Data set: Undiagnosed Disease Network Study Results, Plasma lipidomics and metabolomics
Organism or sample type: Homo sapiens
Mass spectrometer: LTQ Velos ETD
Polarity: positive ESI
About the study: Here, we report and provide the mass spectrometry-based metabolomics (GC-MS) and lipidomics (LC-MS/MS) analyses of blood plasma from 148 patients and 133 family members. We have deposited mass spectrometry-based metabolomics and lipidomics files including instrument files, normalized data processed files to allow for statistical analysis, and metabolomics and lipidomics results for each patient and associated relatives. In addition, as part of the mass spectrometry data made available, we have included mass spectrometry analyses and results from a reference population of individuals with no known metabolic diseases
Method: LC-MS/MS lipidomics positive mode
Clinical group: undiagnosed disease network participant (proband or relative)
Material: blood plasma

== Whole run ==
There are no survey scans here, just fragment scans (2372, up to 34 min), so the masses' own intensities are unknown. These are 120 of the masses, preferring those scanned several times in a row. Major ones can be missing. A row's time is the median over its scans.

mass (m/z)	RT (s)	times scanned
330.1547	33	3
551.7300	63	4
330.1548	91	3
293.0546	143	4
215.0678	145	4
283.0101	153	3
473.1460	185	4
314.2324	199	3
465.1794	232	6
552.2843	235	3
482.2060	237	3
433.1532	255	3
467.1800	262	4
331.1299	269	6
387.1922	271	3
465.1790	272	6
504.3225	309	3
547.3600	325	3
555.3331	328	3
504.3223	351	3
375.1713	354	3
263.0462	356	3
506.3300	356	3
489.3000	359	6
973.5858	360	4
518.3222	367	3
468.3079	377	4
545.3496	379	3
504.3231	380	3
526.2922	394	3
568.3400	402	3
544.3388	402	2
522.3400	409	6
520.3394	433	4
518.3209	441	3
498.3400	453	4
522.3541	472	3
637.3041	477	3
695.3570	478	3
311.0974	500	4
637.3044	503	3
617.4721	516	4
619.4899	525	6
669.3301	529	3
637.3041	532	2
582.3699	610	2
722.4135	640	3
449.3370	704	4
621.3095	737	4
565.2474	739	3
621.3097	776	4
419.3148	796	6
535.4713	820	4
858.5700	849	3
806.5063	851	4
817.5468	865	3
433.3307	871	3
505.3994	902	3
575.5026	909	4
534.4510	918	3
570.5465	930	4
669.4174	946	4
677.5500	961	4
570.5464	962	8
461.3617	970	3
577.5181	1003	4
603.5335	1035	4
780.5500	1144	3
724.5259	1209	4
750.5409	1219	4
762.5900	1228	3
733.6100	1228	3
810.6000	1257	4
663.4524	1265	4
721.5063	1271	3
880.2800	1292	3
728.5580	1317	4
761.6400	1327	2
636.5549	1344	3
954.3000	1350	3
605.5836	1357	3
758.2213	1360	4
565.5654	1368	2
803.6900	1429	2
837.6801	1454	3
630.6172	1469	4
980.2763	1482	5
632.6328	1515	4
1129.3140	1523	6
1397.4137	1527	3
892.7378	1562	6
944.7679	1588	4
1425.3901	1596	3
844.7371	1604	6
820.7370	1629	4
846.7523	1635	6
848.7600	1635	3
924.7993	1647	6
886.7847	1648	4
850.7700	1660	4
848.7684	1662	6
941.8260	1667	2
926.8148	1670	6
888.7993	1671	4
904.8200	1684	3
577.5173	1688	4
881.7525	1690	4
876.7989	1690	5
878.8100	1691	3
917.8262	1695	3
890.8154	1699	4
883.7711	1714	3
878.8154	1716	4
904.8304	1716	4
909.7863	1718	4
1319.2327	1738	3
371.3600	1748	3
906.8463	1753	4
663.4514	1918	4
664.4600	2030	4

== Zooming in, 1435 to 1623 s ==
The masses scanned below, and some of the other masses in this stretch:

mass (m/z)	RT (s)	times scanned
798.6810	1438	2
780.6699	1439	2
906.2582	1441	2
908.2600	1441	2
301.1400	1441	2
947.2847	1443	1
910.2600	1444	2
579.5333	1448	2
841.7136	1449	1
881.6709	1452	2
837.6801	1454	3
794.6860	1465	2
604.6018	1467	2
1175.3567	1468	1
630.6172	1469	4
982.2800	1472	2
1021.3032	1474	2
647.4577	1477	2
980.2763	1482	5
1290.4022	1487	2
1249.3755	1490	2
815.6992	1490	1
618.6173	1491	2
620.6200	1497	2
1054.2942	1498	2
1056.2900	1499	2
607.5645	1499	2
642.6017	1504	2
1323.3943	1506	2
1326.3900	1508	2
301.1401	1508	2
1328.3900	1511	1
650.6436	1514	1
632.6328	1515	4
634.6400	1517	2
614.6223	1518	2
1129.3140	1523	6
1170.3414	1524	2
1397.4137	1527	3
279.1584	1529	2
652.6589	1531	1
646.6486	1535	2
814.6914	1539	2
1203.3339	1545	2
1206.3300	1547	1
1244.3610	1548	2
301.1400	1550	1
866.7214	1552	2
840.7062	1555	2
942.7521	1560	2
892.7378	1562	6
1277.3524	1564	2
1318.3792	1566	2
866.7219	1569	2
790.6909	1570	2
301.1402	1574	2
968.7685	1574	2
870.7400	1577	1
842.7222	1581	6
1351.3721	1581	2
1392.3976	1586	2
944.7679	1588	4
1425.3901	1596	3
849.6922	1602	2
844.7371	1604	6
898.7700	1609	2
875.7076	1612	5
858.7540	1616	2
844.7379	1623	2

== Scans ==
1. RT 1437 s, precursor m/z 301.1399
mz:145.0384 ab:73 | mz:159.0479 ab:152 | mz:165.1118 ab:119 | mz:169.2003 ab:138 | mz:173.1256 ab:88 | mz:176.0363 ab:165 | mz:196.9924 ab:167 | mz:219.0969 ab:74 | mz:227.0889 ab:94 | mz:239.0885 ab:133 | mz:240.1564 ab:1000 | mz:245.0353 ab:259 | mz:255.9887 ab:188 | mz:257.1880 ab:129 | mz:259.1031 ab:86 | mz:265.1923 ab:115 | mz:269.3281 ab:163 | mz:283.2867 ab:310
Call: The ion is C16H22NaO4+. This ion alone may not settle the call.

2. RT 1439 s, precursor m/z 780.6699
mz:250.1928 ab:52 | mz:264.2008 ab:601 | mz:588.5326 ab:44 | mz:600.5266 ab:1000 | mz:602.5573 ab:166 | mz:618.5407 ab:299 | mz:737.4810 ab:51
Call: The ion is C47H90NO7+. A better scan would help confirm this.

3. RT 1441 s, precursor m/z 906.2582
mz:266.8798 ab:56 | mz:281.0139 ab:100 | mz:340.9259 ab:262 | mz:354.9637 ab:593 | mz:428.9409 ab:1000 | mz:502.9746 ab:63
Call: Reads as siloxane background ion. A better scan would help confirm this.

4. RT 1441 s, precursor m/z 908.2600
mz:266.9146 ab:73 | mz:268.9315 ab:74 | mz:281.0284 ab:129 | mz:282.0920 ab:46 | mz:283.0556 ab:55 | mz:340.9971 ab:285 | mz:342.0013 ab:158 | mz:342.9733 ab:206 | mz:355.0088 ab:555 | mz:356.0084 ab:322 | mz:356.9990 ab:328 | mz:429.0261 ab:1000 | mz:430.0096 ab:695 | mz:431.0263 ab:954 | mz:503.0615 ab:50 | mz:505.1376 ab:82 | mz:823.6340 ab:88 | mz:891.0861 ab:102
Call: Reads as siloxane background ion. A better scan would help confirm this.

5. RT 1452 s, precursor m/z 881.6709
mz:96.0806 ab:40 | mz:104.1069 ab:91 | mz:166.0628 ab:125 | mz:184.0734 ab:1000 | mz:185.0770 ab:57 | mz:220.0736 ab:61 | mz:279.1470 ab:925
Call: Ion formula probably C48H95N2NaO8P+. This ion alone may not settle the call.
Peak assignments:
  96.0806 C6H10N+
  104.1069 C5H14NO+

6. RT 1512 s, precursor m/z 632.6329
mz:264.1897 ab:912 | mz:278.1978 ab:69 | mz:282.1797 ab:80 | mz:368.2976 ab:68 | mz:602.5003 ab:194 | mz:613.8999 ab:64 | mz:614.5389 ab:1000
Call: The ion is C42H82NO2+. A better scan would help confirm this. Some main peaks are unassigned, so the spectrum may be mixed.

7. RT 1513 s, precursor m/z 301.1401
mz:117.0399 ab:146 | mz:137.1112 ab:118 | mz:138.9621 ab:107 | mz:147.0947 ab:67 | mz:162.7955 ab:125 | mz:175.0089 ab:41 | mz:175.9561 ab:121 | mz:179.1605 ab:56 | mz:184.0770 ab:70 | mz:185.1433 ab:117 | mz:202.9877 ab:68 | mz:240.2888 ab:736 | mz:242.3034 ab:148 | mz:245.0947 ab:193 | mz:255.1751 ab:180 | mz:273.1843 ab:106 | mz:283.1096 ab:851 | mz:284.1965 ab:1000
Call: Ion formula probably C16H22NaO4+. A better scan would help confirm this.

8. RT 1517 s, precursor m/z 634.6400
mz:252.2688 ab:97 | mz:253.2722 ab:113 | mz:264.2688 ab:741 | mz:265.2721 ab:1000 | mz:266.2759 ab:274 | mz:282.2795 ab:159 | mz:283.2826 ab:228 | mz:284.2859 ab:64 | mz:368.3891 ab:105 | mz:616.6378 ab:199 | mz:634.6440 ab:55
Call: Ion formula probably C42H82NO2+. The selected precursor is its M+2 isotope peak.

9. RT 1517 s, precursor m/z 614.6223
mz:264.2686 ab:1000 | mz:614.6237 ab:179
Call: Likely the lipid Cer 42:1;O2 (C42H83NO3, [M+H-2H2O]+).
Peak assignments:
  264.2686 C18H34N+
  614.6237 precursor

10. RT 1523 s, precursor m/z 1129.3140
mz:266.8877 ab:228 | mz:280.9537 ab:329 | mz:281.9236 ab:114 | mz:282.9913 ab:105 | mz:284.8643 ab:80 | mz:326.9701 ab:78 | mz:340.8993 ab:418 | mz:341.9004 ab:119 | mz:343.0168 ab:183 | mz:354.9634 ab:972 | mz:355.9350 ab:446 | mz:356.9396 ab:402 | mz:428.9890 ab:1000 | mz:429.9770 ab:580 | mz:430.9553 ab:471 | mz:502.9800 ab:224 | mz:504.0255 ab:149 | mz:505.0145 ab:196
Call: Reads as siloxane background ion. A better scan would help confirm this.

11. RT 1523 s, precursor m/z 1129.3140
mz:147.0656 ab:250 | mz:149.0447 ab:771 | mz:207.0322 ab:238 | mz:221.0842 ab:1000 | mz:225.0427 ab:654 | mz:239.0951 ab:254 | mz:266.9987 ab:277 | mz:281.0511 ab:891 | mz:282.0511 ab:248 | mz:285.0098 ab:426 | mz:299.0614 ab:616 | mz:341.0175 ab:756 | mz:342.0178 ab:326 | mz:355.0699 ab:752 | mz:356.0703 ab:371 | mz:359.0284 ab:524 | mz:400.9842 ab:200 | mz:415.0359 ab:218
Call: Fragments with one fitting formula: 149.0447 C5H9O5+, 147.0656 C6H11O4+. No formula scored well. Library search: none.

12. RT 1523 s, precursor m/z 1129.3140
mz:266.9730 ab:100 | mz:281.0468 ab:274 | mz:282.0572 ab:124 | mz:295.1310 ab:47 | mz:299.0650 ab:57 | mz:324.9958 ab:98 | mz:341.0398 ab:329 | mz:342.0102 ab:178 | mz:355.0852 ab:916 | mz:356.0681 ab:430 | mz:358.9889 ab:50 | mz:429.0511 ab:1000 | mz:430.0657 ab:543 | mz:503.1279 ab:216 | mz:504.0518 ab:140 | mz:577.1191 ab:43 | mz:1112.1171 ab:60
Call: Reads as siloxane background ion. A better scan would help confirm this.

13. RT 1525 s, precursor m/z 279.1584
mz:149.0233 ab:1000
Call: Tentatively Dibutyl phthalate, CCCCOC(=O)c1ccccc1C(=O)OCCCC or a related isomer (C16H22O4, [M+H]+). Likely class: Benzene and substituted derivatives.
Peak assignments:
  149.0233 C8H5O3+ (C8H18O lost)

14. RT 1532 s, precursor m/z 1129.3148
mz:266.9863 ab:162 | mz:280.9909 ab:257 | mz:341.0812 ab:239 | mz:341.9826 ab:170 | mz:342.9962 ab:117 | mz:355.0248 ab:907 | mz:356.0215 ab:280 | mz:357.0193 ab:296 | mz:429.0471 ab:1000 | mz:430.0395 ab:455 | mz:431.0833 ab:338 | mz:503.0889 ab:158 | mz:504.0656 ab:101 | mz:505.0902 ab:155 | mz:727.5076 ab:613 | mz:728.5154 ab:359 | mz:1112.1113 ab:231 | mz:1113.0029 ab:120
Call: Reads as siloxane background ion. A better scan would help confirm this.

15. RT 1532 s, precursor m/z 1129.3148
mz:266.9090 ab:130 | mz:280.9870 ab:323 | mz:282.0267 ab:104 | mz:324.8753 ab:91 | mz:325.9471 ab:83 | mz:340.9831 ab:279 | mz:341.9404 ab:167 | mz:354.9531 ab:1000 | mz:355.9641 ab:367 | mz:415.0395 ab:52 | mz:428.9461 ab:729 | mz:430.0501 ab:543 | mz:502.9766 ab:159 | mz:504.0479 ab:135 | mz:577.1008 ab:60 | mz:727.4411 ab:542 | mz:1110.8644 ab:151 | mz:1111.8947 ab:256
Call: Reads as siloxane background ion. A better scan would help confirm this.

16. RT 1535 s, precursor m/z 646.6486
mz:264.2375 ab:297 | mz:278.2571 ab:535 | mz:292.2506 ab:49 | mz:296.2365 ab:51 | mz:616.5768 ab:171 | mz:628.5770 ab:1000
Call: The ion is C43H84NO2+. A better scan would help confirm this. Some main peaks are unassigned, so the spectrum may be mixed.

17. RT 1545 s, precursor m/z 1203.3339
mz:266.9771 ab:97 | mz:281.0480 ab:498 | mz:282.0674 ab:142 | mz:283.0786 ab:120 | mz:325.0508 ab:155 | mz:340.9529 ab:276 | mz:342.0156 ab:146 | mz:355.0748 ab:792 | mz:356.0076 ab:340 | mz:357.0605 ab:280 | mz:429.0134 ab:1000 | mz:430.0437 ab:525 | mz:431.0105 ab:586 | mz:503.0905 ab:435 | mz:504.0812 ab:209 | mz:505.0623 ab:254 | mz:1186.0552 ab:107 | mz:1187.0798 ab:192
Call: Reads as siloxane background ion. A better scan would help confirm this.

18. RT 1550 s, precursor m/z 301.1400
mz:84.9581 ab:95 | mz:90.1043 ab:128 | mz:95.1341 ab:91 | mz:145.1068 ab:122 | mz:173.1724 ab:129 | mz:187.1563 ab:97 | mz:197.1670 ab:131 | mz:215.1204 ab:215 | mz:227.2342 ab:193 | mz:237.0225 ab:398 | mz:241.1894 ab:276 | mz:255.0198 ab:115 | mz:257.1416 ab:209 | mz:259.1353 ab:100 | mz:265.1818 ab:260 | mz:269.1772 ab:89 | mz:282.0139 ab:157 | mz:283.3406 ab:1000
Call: Ion formula probably C16H22NaO4+. A better scan would help confirm this.

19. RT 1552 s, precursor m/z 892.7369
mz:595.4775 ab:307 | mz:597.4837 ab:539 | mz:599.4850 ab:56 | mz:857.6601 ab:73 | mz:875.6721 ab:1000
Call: The ion is C57H98NO6+. A better scan would help confirm this. Some main peaks are unassigned, so the spectrum may be mixed.

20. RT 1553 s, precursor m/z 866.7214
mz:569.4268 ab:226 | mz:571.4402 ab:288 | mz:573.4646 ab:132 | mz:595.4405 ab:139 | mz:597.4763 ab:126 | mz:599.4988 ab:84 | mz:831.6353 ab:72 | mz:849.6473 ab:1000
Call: The ion is C55H96NO6+. A better scan would help confirm this. Some main peaks are unassigned, so the spectrum may be mixed.

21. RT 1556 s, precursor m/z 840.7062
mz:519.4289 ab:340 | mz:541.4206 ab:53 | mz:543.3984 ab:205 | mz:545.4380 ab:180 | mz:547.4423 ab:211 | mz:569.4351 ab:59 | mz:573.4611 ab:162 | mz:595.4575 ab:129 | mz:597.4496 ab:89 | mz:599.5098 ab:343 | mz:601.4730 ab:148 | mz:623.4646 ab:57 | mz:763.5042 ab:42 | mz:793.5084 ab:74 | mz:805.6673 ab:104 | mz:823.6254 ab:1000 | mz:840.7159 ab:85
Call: Ion formula probably C53H94NO6+. Some main peaks are unassigned, so the spectrum may be mixed.

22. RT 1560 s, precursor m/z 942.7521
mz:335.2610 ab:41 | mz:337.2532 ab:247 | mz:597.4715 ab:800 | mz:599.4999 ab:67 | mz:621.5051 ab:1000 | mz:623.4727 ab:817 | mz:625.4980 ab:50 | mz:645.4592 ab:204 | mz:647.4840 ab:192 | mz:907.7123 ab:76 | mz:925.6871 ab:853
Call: Ion formula probably C61H100NO6+.

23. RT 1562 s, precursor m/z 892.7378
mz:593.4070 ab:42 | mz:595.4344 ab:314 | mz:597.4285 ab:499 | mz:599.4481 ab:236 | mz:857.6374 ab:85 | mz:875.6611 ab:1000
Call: Ion formula probably C57H98NO6+. Some main peaks are unassigned, so the spectrum may be mixed.

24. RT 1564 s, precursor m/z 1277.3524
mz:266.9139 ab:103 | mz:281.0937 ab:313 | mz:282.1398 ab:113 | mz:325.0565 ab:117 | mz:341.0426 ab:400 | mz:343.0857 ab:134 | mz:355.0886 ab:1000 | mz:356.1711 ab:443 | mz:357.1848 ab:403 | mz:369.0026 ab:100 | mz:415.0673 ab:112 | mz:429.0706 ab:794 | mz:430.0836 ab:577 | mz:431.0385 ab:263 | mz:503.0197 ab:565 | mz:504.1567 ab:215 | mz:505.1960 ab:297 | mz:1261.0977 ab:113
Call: Reads as siloxane background ion. A better scan would help confirm this.

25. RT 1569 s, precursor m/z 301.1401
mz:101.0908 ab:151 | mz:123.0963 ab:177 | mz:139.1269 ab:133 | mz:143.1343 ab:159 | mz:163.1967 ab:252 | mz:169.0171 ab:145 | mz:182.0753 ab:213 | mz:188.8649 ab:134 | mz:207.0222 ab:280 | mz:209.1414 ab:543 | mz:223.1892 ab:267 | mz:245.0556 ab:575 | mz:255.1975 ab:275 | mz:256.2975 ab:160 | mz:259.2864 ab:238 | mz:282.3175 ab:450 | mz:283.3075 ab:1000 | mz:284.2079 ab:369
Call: Ion formula probably C16H22NaO4+. A better scan would help confirm this.

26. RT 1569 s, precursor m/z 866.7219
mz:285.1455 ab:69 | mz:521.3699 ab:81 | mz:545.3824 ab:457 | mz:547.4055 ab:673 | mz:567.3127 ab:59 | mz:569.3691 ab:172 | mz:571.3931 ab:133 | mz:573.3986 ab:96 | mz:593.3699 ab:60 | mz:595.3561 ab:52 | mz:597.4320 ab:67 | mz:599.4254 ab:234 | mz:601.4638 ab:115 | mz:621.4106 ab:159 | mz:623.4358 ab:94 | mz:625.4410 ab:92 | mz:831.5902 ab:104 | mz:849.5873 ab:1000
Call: Ion formula probably C55H96NO6+. Some main peaks are unassigned, so the spectrum may be mixed.

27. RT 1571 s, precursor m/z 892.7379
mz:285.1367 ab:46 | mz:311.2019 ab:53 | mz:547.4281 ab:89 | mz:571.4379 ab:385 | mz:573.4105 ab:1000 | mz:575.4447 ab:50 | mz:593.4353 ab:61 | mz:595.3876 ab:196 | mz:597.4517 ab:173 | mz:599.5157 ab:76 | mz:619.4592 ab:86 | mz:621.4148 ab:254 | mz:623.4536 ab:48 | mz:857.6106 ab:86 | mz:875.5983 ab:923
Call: Ion formula probably C57H98NO6+.

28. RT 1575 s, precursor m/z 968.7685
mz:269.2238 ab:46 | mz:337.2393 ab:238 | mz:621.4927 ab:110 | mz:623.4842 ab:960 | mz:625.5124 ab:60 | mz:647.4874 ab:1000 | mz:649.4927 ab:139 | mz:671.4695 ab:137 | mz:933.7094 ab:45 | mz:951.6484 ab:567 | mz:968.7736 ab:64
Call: Ion formula probably C63H102NO6+.

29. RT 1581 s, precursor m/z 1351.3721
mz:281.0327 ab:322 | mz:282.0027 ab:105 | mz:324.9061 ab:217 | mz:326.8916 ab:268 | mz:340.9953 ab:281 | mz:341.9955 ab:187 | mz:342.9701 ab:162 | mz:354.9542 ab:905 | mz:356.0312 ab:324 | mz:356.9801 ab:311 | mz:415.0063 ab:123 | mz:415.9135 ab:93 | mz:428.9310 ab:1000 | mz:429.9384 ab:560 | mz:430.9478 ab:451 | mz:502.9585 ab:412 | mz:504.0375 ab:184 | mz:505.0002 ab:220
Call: Reads as siloxane background ion. A better scan would help confirm this.

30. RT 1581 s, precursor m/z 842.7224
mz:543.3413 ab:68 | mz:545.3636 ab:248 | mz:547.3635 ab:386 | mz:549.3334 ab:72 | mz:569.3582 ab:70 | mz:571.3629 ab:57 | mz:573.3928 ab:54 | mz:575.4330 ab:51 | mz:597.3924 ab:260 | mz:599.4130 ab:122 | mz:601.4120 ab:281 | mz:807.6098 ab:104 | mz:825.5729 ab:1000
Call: The ion is C53H96NO6+. A better scan would help confirm this. Some main peaks are unassigned, so the spectrum may be mixed.

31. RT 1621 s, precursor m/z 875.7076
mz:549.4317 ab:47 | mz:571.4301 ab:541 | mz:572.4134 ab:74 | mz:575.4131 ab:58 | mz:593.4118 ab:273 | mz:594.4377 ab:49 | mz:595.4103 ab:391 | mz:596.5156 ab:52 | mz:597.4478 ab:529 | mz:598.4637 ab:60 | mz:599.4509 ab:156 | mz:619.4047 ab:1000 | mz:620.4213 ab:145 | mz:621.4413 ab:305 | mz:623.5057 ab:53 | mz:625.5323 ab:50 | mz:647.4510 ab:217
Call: Ion formula probably C55H96NaO6+. A better scan would help confirm this.

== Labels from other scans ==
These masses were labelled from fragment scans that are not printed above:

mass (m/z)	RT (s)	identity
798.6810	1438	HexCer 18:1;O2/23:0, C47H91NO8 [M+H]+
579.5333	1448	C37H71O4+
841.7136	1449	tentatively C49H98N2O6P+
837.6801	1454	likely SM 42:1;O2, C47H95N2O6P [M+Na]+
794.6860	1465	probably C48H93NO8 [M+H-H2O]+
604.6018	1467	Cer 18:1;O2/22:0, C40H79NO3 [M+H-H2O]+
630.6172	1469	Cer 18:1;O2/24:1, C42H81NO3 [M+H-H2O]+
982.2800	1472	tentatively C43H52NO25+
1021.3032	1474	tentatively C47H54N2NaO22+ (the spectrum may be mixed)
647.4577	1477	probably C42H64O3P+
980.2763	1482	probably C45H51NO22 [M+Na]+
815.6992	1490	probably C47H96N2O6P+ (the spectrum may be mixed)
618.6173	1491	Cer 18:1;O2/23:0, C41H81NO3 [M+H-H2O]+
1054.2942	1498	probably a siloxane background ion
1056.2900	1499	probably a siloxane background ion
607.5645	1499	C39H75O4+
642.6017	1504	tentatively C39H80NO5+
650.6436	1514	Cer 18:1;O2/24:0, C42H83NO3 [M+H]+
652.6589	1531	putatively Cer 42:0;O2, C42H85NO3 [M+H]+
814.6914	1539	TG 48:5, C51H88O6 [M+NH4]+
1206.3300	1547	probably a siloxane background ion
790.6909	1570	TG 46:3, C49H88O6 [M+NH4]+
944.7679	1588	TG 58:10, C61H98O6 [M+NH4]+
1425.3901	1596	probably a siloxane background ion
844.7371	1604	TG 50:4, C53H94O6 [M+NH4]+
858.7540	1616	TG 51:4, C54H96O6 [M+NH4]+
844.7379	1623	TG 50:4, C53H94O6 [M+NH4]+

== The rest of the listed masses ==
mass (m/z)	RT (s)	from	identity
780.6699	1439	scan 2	probably C47H90NO7+
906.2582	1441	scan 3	probably a siloxane background ion
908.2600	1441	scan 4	probably a siloxane background ion
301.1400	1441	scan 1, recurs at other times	probably C16H22NaO4+ (perhaps background, or a peak's tail)
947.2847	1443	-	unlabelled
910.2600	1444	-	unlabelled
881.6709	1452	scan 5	tentatively C48H95N2NaO8P+
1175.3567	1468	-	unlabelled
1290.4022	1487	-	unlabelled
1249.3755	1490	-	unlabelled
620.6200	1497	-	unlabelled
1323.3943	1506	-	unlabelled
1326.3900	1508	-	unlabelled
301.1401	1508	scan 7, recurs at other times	tentatively C16H22NaO4+ (perhaps background, or a peak's tail)
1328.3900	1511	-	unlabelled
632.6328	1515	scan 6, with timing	probably [M+H-H2O]+ of the molecule that gives 650.6436 (Cer 18:1;O2/24:0)
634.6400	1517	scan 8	perhaps an isotope peak of C42H82NO2+
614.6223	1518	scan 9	likely Cer 42:1;O2, C42H83NO3 [M+H-2H2O]+
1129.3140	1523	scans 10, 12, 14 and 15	probably a siloxane background ion
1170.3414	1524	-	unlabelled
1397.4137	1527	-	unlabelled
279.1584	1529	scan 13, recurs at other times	tentatively Dibutyl phthalate or an isomer, C16H22O4 [M+H]+, usually a lab contaminant (perhaps background, or a peak's tail)
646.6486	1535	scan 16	probably C43H84NO2+ (the spectrum may be mixed)
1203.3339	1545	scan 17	probably a siloxane background ion
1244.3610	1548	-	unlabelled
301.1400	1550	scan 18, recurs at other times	tentatively C16H22NaO4+ (perhaps background, or a peak's tail)
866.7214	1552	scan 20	probably C55H96NO6+ (the spectrum may be mixed)
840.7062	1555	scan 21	tentatively C53H94NO6+ (the spectrum may be mixed)
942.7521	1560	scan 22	tentatively C61H100NO6+
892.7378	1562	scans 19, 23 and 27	probably C57H98NO6+ (the spectrum may be mixed)
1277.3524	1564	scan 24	probably a siloxane background ion
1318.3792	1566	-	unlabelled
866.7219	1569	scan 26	tentatively C55H96NO6+ (the spectrum may be mixed)
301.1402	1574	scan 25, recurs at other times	tentatively C16H22NaO4+ (perhaps background, or a peak's tail)
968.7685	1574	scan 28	tentatively C63H102NO6+
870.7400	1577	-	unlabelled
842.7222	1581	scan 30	probably C53H96NO6+ (the spectrum may be mixed)
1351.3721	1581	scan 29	probably a siloxane background ion
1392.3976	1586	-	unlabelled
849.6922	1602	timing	probably [M+Na]+ of the molecule that gives 844.7371 (TG 50:4)
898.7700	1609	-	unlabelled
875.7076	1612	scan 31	tentatively C55H96NaO6+

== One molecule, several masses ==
- At 1514 s, 2 masses probably come from one molecule, Cer 18:1;O2/24:0 (C42H83NO3): 650.6436 [M+H]+ and 632.6328 [M+H-H2O]+.
- At 1604 s, 2 masses probably come from one molecule, TG 50:4 (C53H94O6): 844.7371 [M+NH4]+ and 849.6922 [M+Na]+.